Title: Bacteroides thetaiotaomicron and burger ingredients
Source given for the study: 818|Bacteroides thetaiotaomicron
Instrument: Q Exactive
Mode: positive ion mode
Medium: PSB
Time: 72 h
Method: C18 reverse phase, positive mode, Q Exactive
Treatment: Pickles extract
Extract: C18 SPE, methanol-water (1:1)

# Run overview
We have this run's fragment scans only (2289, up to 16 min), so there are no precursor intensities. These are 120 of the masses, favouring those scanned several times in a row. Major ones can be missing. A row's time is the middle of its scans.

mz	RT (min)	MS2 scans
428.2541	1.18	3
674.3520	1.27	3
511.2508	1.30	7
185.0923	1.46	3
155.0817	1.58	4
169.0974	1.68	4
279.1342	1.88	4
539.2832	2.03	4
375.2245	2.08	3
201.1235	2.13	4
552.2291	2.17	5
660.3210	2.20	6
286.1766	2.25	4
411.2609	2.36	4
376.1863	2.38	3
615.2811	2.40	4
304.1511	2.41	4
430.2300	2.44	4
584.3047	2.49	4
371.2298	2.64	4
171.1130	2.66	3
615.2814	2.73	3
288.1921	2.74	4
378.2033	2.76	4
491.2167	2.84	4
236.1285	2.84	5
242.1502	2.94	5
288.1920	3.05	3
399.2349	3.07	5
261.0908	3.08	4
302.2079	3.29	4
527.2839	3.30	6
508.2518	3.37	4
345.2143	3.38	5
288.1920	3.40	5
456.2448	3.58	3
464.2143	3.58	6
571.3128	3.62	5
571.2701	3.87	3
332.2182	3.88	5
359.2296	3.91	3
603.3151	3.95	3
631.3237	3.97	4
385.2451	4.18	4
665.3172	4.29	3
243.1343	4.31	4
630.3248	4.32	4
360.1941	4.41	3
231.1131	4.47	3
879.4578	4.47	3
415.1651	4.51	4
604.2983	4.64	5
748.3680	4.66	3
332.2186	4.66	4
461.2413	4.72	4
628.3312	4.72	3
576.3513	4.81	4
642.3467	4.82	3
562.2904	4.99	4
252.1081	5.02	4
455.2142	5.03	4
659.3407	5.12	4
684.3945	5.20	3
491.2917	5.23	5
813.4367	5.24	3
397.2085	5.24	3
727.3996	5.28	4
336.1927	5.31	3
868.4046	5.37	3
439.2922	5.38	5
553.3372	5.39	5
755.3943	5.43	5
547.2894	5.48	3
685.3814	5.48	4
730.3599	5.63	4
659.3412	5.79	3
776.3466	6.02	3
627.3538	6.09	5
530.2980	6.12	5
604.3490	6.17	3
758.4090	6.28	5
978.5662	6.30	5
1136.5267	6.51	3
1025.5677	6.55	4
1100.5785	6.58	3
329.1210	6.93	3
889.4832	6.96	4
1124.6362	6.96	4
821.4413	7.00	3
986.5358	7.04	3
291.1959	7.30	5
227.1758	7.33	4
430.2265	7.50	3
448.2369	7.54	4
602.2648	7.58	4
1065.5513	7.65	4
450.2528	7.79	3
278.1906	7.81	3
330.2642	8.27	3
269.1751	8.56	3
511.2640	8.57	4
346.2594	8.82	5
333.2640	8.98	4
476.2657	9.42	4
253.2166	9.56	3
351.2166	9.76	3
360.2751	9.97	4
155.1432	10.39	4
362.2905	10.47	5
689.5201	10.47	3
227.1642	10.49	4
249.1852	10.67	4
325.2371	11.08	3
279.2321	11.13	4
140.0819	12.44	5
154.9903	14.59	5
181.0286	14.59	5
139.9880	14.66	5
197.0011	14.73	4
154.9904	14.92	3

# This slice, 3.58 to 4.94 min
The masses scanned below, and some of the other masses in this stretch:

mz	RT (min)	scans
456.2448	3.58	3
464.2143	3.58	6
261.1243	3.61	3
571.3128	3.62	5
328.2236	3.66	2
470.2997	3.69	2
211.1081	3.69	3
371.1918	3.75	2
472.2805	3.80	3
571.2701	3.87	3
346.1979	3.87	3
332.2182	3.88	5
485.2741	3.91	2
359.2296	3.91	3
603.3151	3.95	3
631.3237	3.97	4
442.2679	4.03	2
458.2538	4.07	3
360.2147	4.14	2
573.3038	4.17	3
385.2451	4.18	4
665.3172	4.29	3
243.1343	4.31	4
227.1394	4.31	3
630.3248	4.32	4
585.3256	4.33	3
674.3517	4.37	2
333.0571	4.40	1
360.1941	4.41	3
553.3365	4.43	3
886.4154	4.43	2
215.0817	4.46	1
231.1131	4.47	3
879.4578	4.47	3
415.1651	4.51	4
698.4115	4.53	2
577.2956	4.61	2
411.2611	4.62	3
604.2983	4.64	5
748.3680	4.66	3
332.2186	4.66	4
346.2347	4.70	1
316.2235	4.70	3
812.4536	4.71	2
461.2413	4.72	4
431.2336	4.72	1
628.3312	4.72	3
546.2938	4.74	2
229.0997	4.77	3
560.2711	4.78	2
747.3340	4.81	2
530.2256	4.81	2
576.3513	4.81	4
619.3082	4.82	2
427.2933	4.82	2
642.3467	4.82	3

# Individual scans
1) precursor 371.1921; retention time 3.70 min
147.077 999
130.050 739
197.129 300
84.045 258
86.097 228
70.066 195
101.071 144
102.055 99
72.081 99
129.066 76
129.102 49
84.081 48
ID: Likely formula C16H26N4O6 ([M+H]+, ion C16H27N4O6+).
Peaks:
  m/z 70.066 C4H8N+
  m/z 72.081 C4H10N+
  m/z 84.045 C4H6NO+
  m/z 84.081 C5H10N+
  m/z 86.097 C5H12N+
  m/z 101.071 C4H9N2O+
  m/z 102.055 C4H8NO2+
  m/z 129.066 C5H9N2O2+
  m/z 129.102 C6H13N2O+
  m/z 130.050 C5H8NO3+
  m/z 147.077 C5H11N2O3+
  m/z 197.129 C10H17N2O2+
Structure candidates for C16H26N4O6 [M+H]+, most likely first:
  CC(C)CC(NC(=O)C1CCC(=O)N1)C(=O)NC(CCC(N)=O)C(=O)O (in silico) (0.07)
  CCC(C)C(NC(=O)C1CCC(=O)N1)C(=O)NC(CCC(N)=O)C(=O)O (in silico) (0.05)
  other (0.88)

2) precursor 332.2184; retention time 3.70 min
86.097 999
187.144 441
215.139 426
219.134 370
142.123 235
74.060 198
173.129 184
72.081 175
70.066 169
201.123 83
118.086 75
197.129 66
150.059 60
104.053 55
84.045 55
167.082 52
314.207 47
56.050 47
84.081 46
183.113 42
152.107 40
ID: Tentatively Ile-Thr-Val, CCC(C)C(N)C(=O)NC(C(=O)NC(C(=O)O)C(C)C)C(C)O or a related isomer (C15H29N3O5, [M+H]+). Likely class: Polypeptides.
Peaks:
  m/z 56.050 C3H6N+
  m/z 70.066 C4H8N+
  m/z 72.081 C4H10N+
  m/z 74.060 C3H8NO+
  m/z 84.045 C4H6NO+
  m/z 84.081 C5H10N+
  m/z 86.097 C5H12N+
  m/z 118.086 C5H12NO2+
  m/z 142.123 C8H16NO+
  m/z 152.107 C9H14NO+
  m/z 167.082 C8H11N2O2+
  m/z 173.129 C8H17N2O2+
  m/z 183.113 C9H15N2O2+
  m/z 187.144 C9H19N2O2+
  m/z 197.129 C10H17N2O2+
  m/z 201.123 C9H17N2O3+
  m/z 215.139 C10H19N2O3+
  m/z 219.134 C9H19N2O4+
  m/z 314.207 C15H28N3O4+ (H2O lost)
Structure candidates for C15H29N3O5 [M+H]+, most likely first:
  Ile-Thr-Val, CCC(C)C(N)C(=O)NC(C(=O)NC(C(=O)O)C(C)C)C(C)O (0.41)
  Leu-Thr-Val, CC(C)CC(N)C(=O)NC(C(=O)NC(C(=O)O)C(C)C)C(C)O (0.07)
  other (0.52)

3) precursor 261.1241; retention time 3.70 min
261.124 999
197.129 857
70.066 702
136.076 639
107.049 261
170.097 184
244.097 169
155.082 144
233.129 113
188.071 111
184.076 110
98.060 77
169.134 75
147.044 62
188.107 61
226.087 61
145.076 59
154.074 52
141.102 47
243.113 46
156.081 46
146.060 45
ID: Ion formula probably C14H17N2O3+.
Peaks:
  m/z 70.066 C4H8N+
  m/z 98.060 C5H8NO+
  m/z 107.049 C7H7O+
  m/z 136.076 C8H10NO+
  m/z 141.102 C7H13N2O+
  m/z 145.076 C9H9N2+
  m/z 146.060 C9H8NO+
  m/z 147.044 C9H7O2+
  m/z 155.082 C7H11N2O2+
  m/z 156.081 C11H10N+
  m/z 170.097 C12H12N+ (C2H5NO3 lost)
  m/z 184.076 C12H10NO+ (C2H7NO2 lost)
  m/z 188.071 C11H10NO2+ (C3H7NO lost)
  m/z 188.107 C12H14NO+ (C2H3NO2 lost)
  m/z 226.087 C14H12NO2+ (H2O + NH3 lost)
  m/z 233.129 C13H17N2O2+ (CO lost)
  m/z 243.113 C14H15N2O2+ (H2O lost)
  m/z 244.097 C14H14NO3+ (NH3 lost)
  m/z 261.124 C14H17N2O3+ (precursor)

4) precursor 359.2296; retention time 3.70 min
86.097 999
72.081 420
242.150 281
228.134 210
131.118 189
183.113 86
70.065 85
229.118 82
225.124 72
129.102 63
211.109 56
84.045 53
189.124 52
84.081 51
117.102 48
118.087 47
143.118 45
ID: Tentatively Leu-Gln-Val, CC(C)CC(N)C(=O)NC(CCC(N)=O)C(=O)NC(C(=O)O)C(C)C or a related isomer (C16H30N4O5, [M+H]+).
Peaks:
  m/z 70.065 C4H8N+
  m/z 72.081 C4H10N+
  m/z 84.045 C4H6NO+
  m/z 84.081 C5H10N+
  m/z 86.097 C5H12N+
  m/z 117.102 C5H13N2O+
  m/z 118.087 C5H12NO2+
  m/z 129.102 C6H13N2O+
  m/z 131.118 C6H15N2O+
  m/z 143.118 C7H15N2O+
  m/z 183.113 C9H15N2O2+
  m/z 189.124 C8H17N2O3+
  m/z 211.109 C10H15N2O3+
  m/z 225.124 C11H17N2O3+
  m/z 228.134 C10H18N3O3+
  m/z 229.118 C10H17N2O4+
  m/z 242.150 C11H20N3O3+
Structure candidates for C16H30N4O5 [M+H]+, most likely first:
  Leu-Gln-Val, CC(C)CC(N)C(=O)NC(CCC(N)=O)C(=O)NC(C(=O)O)C(C)C (0.07)
  Val-Gln-Ile, CCC(C)C(NC(=O)C(CCC(N)=O)NC(=O)C(N)C(C)C)C(=O)O (0.05)
  Val-Gln-Leu, CC(C)CC(NC(=O)C(CCC(N)=O)NC(=O)C(N)C(C)C)C(=O)O (0.04)
  other (0.84)

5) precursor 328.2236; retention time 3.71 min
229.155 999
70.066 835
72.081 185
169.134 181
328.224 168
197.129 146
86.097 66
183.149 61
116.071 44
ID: Tentatively Diprotin B, CC(C)CC(NC(=O)C1CCCN1C(=O)C(N)C(C)C)C(=O)O or a related isomer (C16H29N3O4, [M+H]+).
Peaks:
  m/z 70.066 C4H8N+
  m/z 72.081 C4H10N+
  m/z 86.097 C5H12N+
  m/z 116.071 C5H10NO2+
  m/z 169.134 C9H17N2O+
  m/z 183.149 C10H19N2O+
  m/z 197.129 C10H17N2O2+
  m/z 229.155 C11H21N2O3+ (C5H9NO lost)
  m/z 328.224 C16H30N3O4+ (precursor)
Structure candidates for C16H29N3O4 [M+H]+, most likely first:
  Diprotin B, CC(C)CC(NC(=O)C1CCCN1C(=O)C(N)C(C)C)C(=O)O (0.30)
  CCC(C)C(NC(=O)C1CCCN1C(=O)C(N)C(C)C)C(=O)O (0.11)
  other (0.59)

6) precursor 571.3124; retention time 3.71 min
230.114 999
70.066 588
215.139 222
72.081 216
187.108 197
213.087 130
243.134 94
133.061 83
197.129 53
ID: By mass alone: 72.081 C4H10N+, 70.066 C4H8N+. Ranked ion formulas (unconfirmed): C30H43N4O7+ 0.08. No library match.

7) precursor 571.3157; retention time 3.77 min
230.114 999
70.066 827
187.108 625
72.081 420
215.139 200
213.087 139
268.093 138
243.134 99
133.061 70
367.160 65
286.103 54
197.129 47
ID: By mass alone: 72.081 C4H10N+, 70.066 C4H8N+. No formula scored well. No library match.

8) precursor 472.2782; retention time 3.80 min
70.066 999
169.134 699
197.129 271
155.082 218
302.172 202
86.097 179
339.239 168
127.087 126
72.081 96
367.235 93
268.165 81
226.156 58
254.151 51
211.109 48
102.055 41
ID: Likely formula C21H37N5O7 ([M+H]+, ion C21H38N5O7+). This scan alone may not settle the call.
Peaks:
  m/z 70.066 C4H8N+
  m/z 72.081 C4H10N+
  m/z 86.097 C5H12N+
  m/z 102.055 C4H8NO2+
  m/z 127.087 C6H11N2O+
  m/z 155.082 C7H11N2O2+
  m/z 169.134 C9H17N2O+
  m/z 197.129 C10H17N2O2+
  m/z 226.156 C11H20N3O2+
  m/z 268.165 C13H22N3O3+
  m/z 302.172 C13H24N3O5+
  m/z 367.235 C18H31N4O4+

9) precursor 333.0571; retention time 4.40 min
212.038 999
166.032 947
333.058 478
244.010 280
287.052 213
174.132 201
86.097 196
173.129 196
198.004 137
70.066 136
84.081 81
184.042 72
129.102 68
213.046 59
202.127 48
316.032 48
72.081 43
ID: Likely formula C12H16N2O5S2 ([M+H]+, ion C12H17N2O5S2+).
Peaks:
  m/z 70.066 C4H8N+
  m/z 72.081 C4H10N+
  m/z 84.081 C5H10N+
  m/z 86.097 C5H12N+
  m/z 129.102 C6H13N2O+
  m/z 166.032 C8H8NOS+
  m/z 184.042 C8H10NO2S+
  m/z 198.004 C8H8NOS2+
  m/z 212.038 C9H10NO3S+
  m/z 244.010 C9H10NO3S2+ (C3H7NO2 lost)
  m/z 287.052 C11H15N2O3S2+ (CH2O2 lost)
  m/z 316.032 C12H14NO5S2+ (NH3 lost)
  m/z 333.058 C12H17N2O5S2+ (precursor)

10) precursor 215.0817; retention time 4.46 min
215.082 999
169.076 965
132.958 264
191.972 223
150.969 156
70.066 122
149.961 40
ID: Likely formula C12H10N2O2 ([M+H]+, ion C12H11N2O2+).
Peaks:
  m/z 169.076 C11H9N2+ (CH2O2 lost)
  m/z 215.082 C12H11N2O2+ (precursor)
Structure candidates for C12H10N2O2 [M+H]+, most likely first:
  4,9-dihydro-3H-pyrido[3,4-b]indole-3-carboxylic acid, O=C(O)C1Cc2c([nH]c3ccccc23)C=N1 (0.46)
  2,3-dihydro-1H-perimidine-2-carboxylic acid, O=C(O)C1Nc2cccc3cccc(c23)N1 (0.04)
  other (0.50)

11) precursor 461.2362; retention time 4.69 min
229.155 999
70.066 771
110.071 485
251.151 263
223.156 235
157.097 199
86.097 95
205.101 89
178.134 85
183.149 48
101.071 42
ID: By mass alone: 157.097 C7H13N2O2+, 110.071 C5H8N3+, 86.097 C5H12N+, 70.066 C4H8N+. Ranked ion formulas (unconfirmed): C18H33N6O8+ 0.28. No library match.

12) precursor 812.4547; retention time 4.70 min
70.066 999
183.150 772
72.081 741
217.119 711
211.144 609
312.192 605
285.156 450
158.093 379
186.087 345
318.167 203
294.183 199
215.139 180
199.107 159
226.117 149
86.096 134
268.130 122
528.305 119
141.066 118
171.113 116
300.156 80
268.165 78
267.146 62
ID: Ion formula probably C36H62N9O12+.
Peaks:
  m/z 70.066 C4H8N+
  m/z 72.081 C4H10N+
  m/z 86.096 C5H12N+
  m/z 141.066 C6H9N2O2+
  m/z 158.093 C6H12N3O2+
  m/z 171.113 C8H15N2O2+
  m/z 183.150 C10H19N2O+
  m/z 186.087 C7H12N3O3+
  m/z 199.107 C9H15N2O3+
  m/z 211.144 C11H19N2O2+
  m/z 215.139 C10H19N2O3+
  m/z 217.119 C9H17N2O4+
  m/z 226.117 C8H14N6O2+•
  m/z 267.146 C12H19N4O3+
  m/z 268.165 C13H22N3O3+
  m/z 294.183 C17H26O4+•
  m/z 312.192 C15H26N3O4+

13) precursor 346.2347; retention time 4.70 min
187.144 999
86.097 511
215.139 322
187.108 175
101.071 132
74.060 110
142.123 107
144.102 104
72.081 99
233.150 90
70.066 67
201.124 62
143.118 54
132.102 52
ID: Tentatively Thr-Ile-Leu, CCC(C)C(NC(=O)C(N)C(C)O)C(=O)NC(CC(C)C)C(=O)O or a related isomer (C16H31N3O5, [M+H]+).
Peaks:
  m/z 70.066 C4H8N+
  m/z 72.081 C4H10N+
  m/z 74.060 C3H8NO+
  m/z 86.097 C5H12N+
  m/z 101.071 C4H9N2O+
  m/z 132.102 C6H14NO2+
  m/z 142.123 C8H16NO+
  m/z 143.118 C7H15N2O+
  m/z 144.102 C7H14NO2+
  m/z 187.108 C8H15N2O3+
  m/z 187.144 C9H19N2O2+
  m/z 201.124 C9H17N2O3+
  m/z 215.139 C10H19N2O3+
  m/z 233.150 C10H21N2O4+
Structure candidates for C16H31N3O5 [M+H]+, most likely first:
  Thr-Ile-Leu, CCC(C)C(NC(=O)C(N)C(C)O)C(=O)NC(CC(C)C)C(=O)O (0.08)
  Thr-Ile-Ile, CCC(C)C(NC(=O)C(NC(=O)C(N)C(C)O)C(C)CC)C(=O)O (0.05)
  Thr-Leu-Leu, CC(C)CC(NC(=O)C(CC(C)C)NC(=O)C(N)C(C)O)C(=O)O (0.05)
  Thr-Leu-Ile, CCC(C)C(NC(=O)C(CC(C)C)NC(=O)C(N)C(C)O)C(=O)O (0.04)
  other (0.78)

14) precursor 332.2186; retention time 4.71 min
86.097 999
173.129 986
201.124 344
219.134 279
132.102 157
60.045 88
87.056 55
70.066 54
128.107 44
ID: Likely formula C15H29N3O5 ([M+H]+, ion C15H30N3O5+).
Peaks:
  m/z 60.045 C2H6NO+
  m/z 70.066 C4H8N+
  m/z 86.097 C5H12N+
  m/z 87.056 C3H7N2O+
  m/z 128.107 C7H14NO+
  m/z 132.102 C6H14NO2+
  m/z 173.129 C8H17N2O2+
  m/z 201.124 C9H17N2O3+
  m/z 219.134 C9H19N2O4+
Structure candidates for C15H29N3O5 [M+H]+, most likely first:
  Ile-Ser-Ile, CCC(C)C(N)C(=O)NC(CO)C(=O)NC(C(=O)O)C(C)CC (0.11)
  Leu-Ser-Leu, CC(C)CC(N)C(=O)NC(CO)C(=O)NC(CC(C)C)C(=O)O (0.06)
  Ile-Ser-Leu, CCC(C)C(N)C(=O)NC(CO)C(=O)NC(CC(C)C)C(=O)O (0.04)
  Leu-Ser-Ile, CCC(C)C(NC(=O)C(CO)NC(=O)C(N)CC(C)C)C(=O)O (0.04)
  other (0.75)

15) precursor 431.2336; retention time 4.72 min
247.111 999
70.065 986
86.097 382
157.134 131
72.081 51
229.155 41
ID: Likely formula C19H34N4O5S ([M+H]+, ion C19H35N4O5S+).
Peaks:
  m/z 70.065 C4H8N+
  m/z 72.081 C4H10N+
  m/z 86.097 C5H12N+
  m/z 157.134 C8H17N2O+
  m/z 229.155 C11H21N2O3+
  m/z 247.111 C10H19N2O3S+
Structure candidates for C19H34N4O5S [M+H]+, most likely first:
  CCC(C)C(NC(=O)C(C)N)C(=O)N1CCCC1C(=O)NC(CCSC)C(=O)O (0.26)
  CSCCC(NC(=O)C1CCCN1C(=O)C(CC(C)C)NC(=O)C(C)N)C(=O)O (0.16)
  other (0.58)

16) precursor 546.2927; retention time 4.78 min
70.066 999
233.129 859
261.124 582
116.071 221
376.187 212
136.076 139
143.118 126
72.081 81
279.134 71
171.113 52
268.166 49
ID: Tentatively CC(N)C(=O)NC(C(=O)N1CCCC1C(=O)NC(Cc1ccc(O)cc1)C(=O)N1CCCC1C(=O)O)C(C)C or a related isomer (C27H39N5O7, [M+H]+).
Peaks:
  m/z 70.066 C4H8N+
  m/z 72.081 C4H10N+
  m/z 116.071 C5H10NO2+
  m/z 136.076 C8H10NO+
  m/z 143.118 C7H15N2O+
  m/z 171.113 C8H15N2O2+
  m/z 233.129 C13H17N2O2+
  m/z 261.124 C14H17N2O3+
  m/z 268.166 C13H22N3O3+
  m/z 279.134 C14H19N2O4+
  m/z 376.187 C19H26N3O5+

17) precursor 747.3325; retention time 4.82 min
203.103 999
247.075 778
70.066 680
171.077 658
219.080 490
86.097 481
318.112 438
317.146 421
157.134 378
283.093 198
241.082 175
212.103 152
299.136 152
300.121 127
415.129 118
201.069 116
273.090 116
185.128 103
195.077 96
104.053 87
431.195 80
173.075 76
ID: By mass alone: 171.077 C7H11N2O3+, 157.134 C8H17N2O+, 86.097 C5H12N+, 70.066 C4H8N+. No formula scored well. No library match.

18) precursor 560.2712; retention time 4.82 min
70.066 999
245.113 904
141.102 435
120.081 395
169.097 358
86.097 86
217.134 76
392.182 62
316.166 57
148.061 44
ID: Likely CC(N)C(=O)N1CCCC1C(=O)NC(Cc1ccccc1)C(=O)N1CCCC1C(=O)NC(CCC(=O)O)C(=O)O or a close isomer (C27H37N5O8, [M+H]+). Likely class: Polypeptides.
Peaks:
  m/z 70.066 C4H8N+
  m/z 86.097 C5H12N+
  m/z 120.081 C8H10N+
  m/z 141.102 C7H13N2O+
  m/z 148.061 C5H10NO4+
  m/z 169.097 C8H13N2O2+
  m/z 217.134 C13H17N2O+
  m/z 245.113 C10H17N2O5+
  m/z 316.166 C17H22N3O3+
  m/z 392.182 C19H26N3O6+

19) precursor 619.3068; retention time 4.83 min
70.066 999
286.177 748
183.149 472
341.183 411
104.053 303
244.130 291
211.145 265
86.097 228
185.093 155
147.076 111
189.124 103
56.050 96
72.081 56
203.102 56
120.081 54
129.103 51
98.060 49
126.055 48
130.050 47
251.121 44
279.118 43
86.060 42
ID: By mass alone: 147.076 C5H11N2O3+, 129.103 C6H13N2O+, 120.081 C8H10N+, 86.097 C5H12N+, 72.081 C4H10N+, 70.066 C4H8N+, 56.050 C3H6N+. No formula scored well. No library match.

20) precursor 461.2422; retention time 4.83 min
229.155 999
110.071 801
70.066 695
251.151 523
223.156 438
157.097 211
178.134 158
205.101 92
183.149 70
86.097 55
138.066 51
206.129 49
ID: Ion formula probably C20H37N4O6S+. This scan alone may not settle the call.
Peaks:
  m/z 70.066 C4H8N+
  m/z 86.097 C5H12N+
  m/z 110.071 C5H8N3+
  m/z 138.066 C6H8N3O+
  m/z 157.097 C7H13N2O2+
  m/z 178.134 C10H16N3+
  m/z 183.149 C10H19N2O+
  m/z 206.129 C11H16N3O+
  m/z 223.156 C11H19N4O+
  m/z 229.155 C11H21N2O3+
  m/z 251.151 C12H19N4O2+

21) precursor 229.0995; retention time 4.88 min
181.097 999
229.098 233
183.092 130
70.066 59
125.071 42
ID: Tentatively cyclo(methionylpropyl), CSCCC1NC(=O)C2CCCN2C1=O or a related isomer (C10H16N2O2S, [M+H]+).
Peaks:
  m/z 70.066 C4H8N+
  m/z 125.071 C6H9N2O+
  m/z 181.097 C9H13N2O2+ (CH4S lost)

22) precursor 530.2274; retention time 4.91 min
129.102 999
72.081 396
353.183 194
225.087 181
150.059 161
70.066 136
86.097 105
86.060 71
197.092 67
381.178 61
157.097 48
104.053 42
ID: By mass alone: 129.102 C6H13N2O+, 86.097 C5H12N+, 86.060 C4H8NO+, 72.081 C4H10N+, 70.066 C4H8N+. No formula scored well. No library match.

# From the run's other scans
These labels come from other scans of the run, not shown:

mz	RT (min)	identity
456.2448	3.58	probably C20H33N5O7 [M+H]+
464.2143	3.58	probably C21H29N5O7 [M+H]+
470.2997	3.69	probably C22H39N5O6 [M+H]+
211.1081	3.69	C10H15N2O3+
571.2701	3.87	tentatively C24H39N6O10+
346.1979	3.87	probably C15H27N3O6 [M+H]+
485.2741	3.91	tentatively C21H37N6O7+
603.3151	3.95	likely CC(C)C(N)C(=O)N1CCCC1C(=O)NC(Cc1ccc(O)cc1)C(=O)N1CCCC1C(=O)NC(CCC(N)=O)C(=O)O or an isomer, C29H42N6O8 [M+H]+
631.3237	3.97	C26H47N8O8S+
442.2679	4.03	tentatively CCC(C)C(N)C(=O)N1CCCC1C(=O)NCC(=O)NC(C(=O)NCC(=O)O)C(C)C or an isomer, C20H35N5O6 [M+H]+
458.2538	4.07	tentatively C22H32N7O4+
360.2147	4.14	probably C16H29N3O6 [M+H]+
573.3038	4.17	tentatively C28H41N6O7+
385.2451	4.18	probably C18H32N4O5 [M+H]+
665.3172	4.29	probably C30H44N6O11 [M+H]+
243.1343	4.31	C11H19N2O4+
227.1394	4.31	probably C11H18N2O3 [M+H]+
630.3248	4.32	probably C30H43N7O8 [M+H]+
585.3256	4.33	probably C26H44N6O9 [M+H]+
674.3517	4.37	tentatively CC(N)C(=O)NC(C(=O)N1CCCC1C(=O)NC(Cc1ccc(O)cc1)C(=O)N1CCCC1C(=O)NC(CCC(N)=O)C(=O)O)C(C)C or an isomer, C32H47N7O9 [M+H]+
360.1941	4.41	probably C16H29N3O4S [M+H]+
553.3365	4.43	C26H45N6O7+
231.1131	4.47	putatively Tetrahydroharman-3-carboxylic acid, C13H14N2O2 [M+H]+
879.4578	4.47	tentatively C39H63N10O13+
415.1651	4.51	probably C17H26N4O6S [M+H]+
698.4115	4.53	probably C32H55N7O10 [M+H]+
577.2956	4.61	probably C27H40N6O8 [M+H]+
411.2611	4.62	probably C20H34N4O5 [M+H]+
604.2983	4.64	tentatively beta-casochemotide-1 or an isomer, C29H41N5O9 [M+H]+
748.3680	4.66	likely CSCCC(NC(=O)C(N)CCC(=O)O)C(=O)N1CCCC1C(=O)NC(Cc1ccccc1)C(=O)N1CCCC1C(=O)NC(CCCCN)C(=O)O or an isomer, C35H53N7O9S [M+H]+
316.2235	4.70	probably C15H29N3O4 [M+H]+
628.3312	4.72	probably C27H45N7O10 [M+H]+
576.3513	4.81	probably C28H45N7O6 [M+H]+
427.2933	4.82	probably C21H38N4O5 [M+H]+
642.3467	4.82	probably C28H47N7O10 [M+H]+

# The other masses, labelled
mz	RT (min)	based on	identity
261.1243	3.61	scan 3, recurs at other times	tentatively C14H17N2O3+ (perhaps background, or a peak's tail)
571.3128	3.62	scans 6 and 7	unknown
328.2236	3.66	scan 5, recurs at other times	tentatively Diprotin B or an isomer, C16H29N3O4 [M+H]+ (perhaps background, or a peak's tail)
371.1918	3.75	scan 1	probably C16H26N4O6 [M+H]+
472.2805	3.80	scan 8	probably C21H37N5O7 [M+H]+
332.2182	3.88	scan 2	tentatively Ile-Thr-Val or an isomer, C15H29N3O5 [M+H]+
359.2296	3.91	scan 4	tentatively Leu-Gln-Val or an isomer, C16H30N4O5 [M+H]+
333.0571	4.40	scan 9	probably C12H16N2O5S2 [M+H]+
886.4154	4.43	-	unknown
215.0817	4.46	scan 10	probably C12H10N2O2 [M+H]+
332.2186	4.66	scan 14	probably C15H29N3O5 [M+H]+
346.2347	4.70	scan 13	tentatively Thr-Ile-Leu or an isomer, C16H31N3O5 [M+H]+
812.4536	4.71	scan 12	tentatively C36H62N9O12+
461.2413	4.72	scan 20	tentatively C20H37N4O6S+
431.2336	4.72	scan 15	probably C19H34N4O5S [M+H]+
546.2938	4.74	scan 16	tentatively CC(N)C(=O)NC(C(=O)N1CCCC1C(=O)NC(Cc1ccc(O)cc1)C(=O)N1CCCC1C(=O)O)C(C)C or an isomer, C27H39N5O7 [M+H]+
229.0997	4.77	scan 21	tentatively cyclo(methionylpropyl) or an isomer, C10H16N2O2S [M+H]+
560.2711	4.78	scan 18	likely CC(N)C(=O)N1CCCC1C(=O)NC(Cc1ccccc1)C(=O)N1CCCC1C(=O)NC(CCC(=O)O)C(=O)O or an isomer, C27H37N5O8 [M+H]+
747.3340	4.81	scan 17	unknown
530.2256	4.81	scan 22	unknown
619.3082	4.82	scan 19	unknown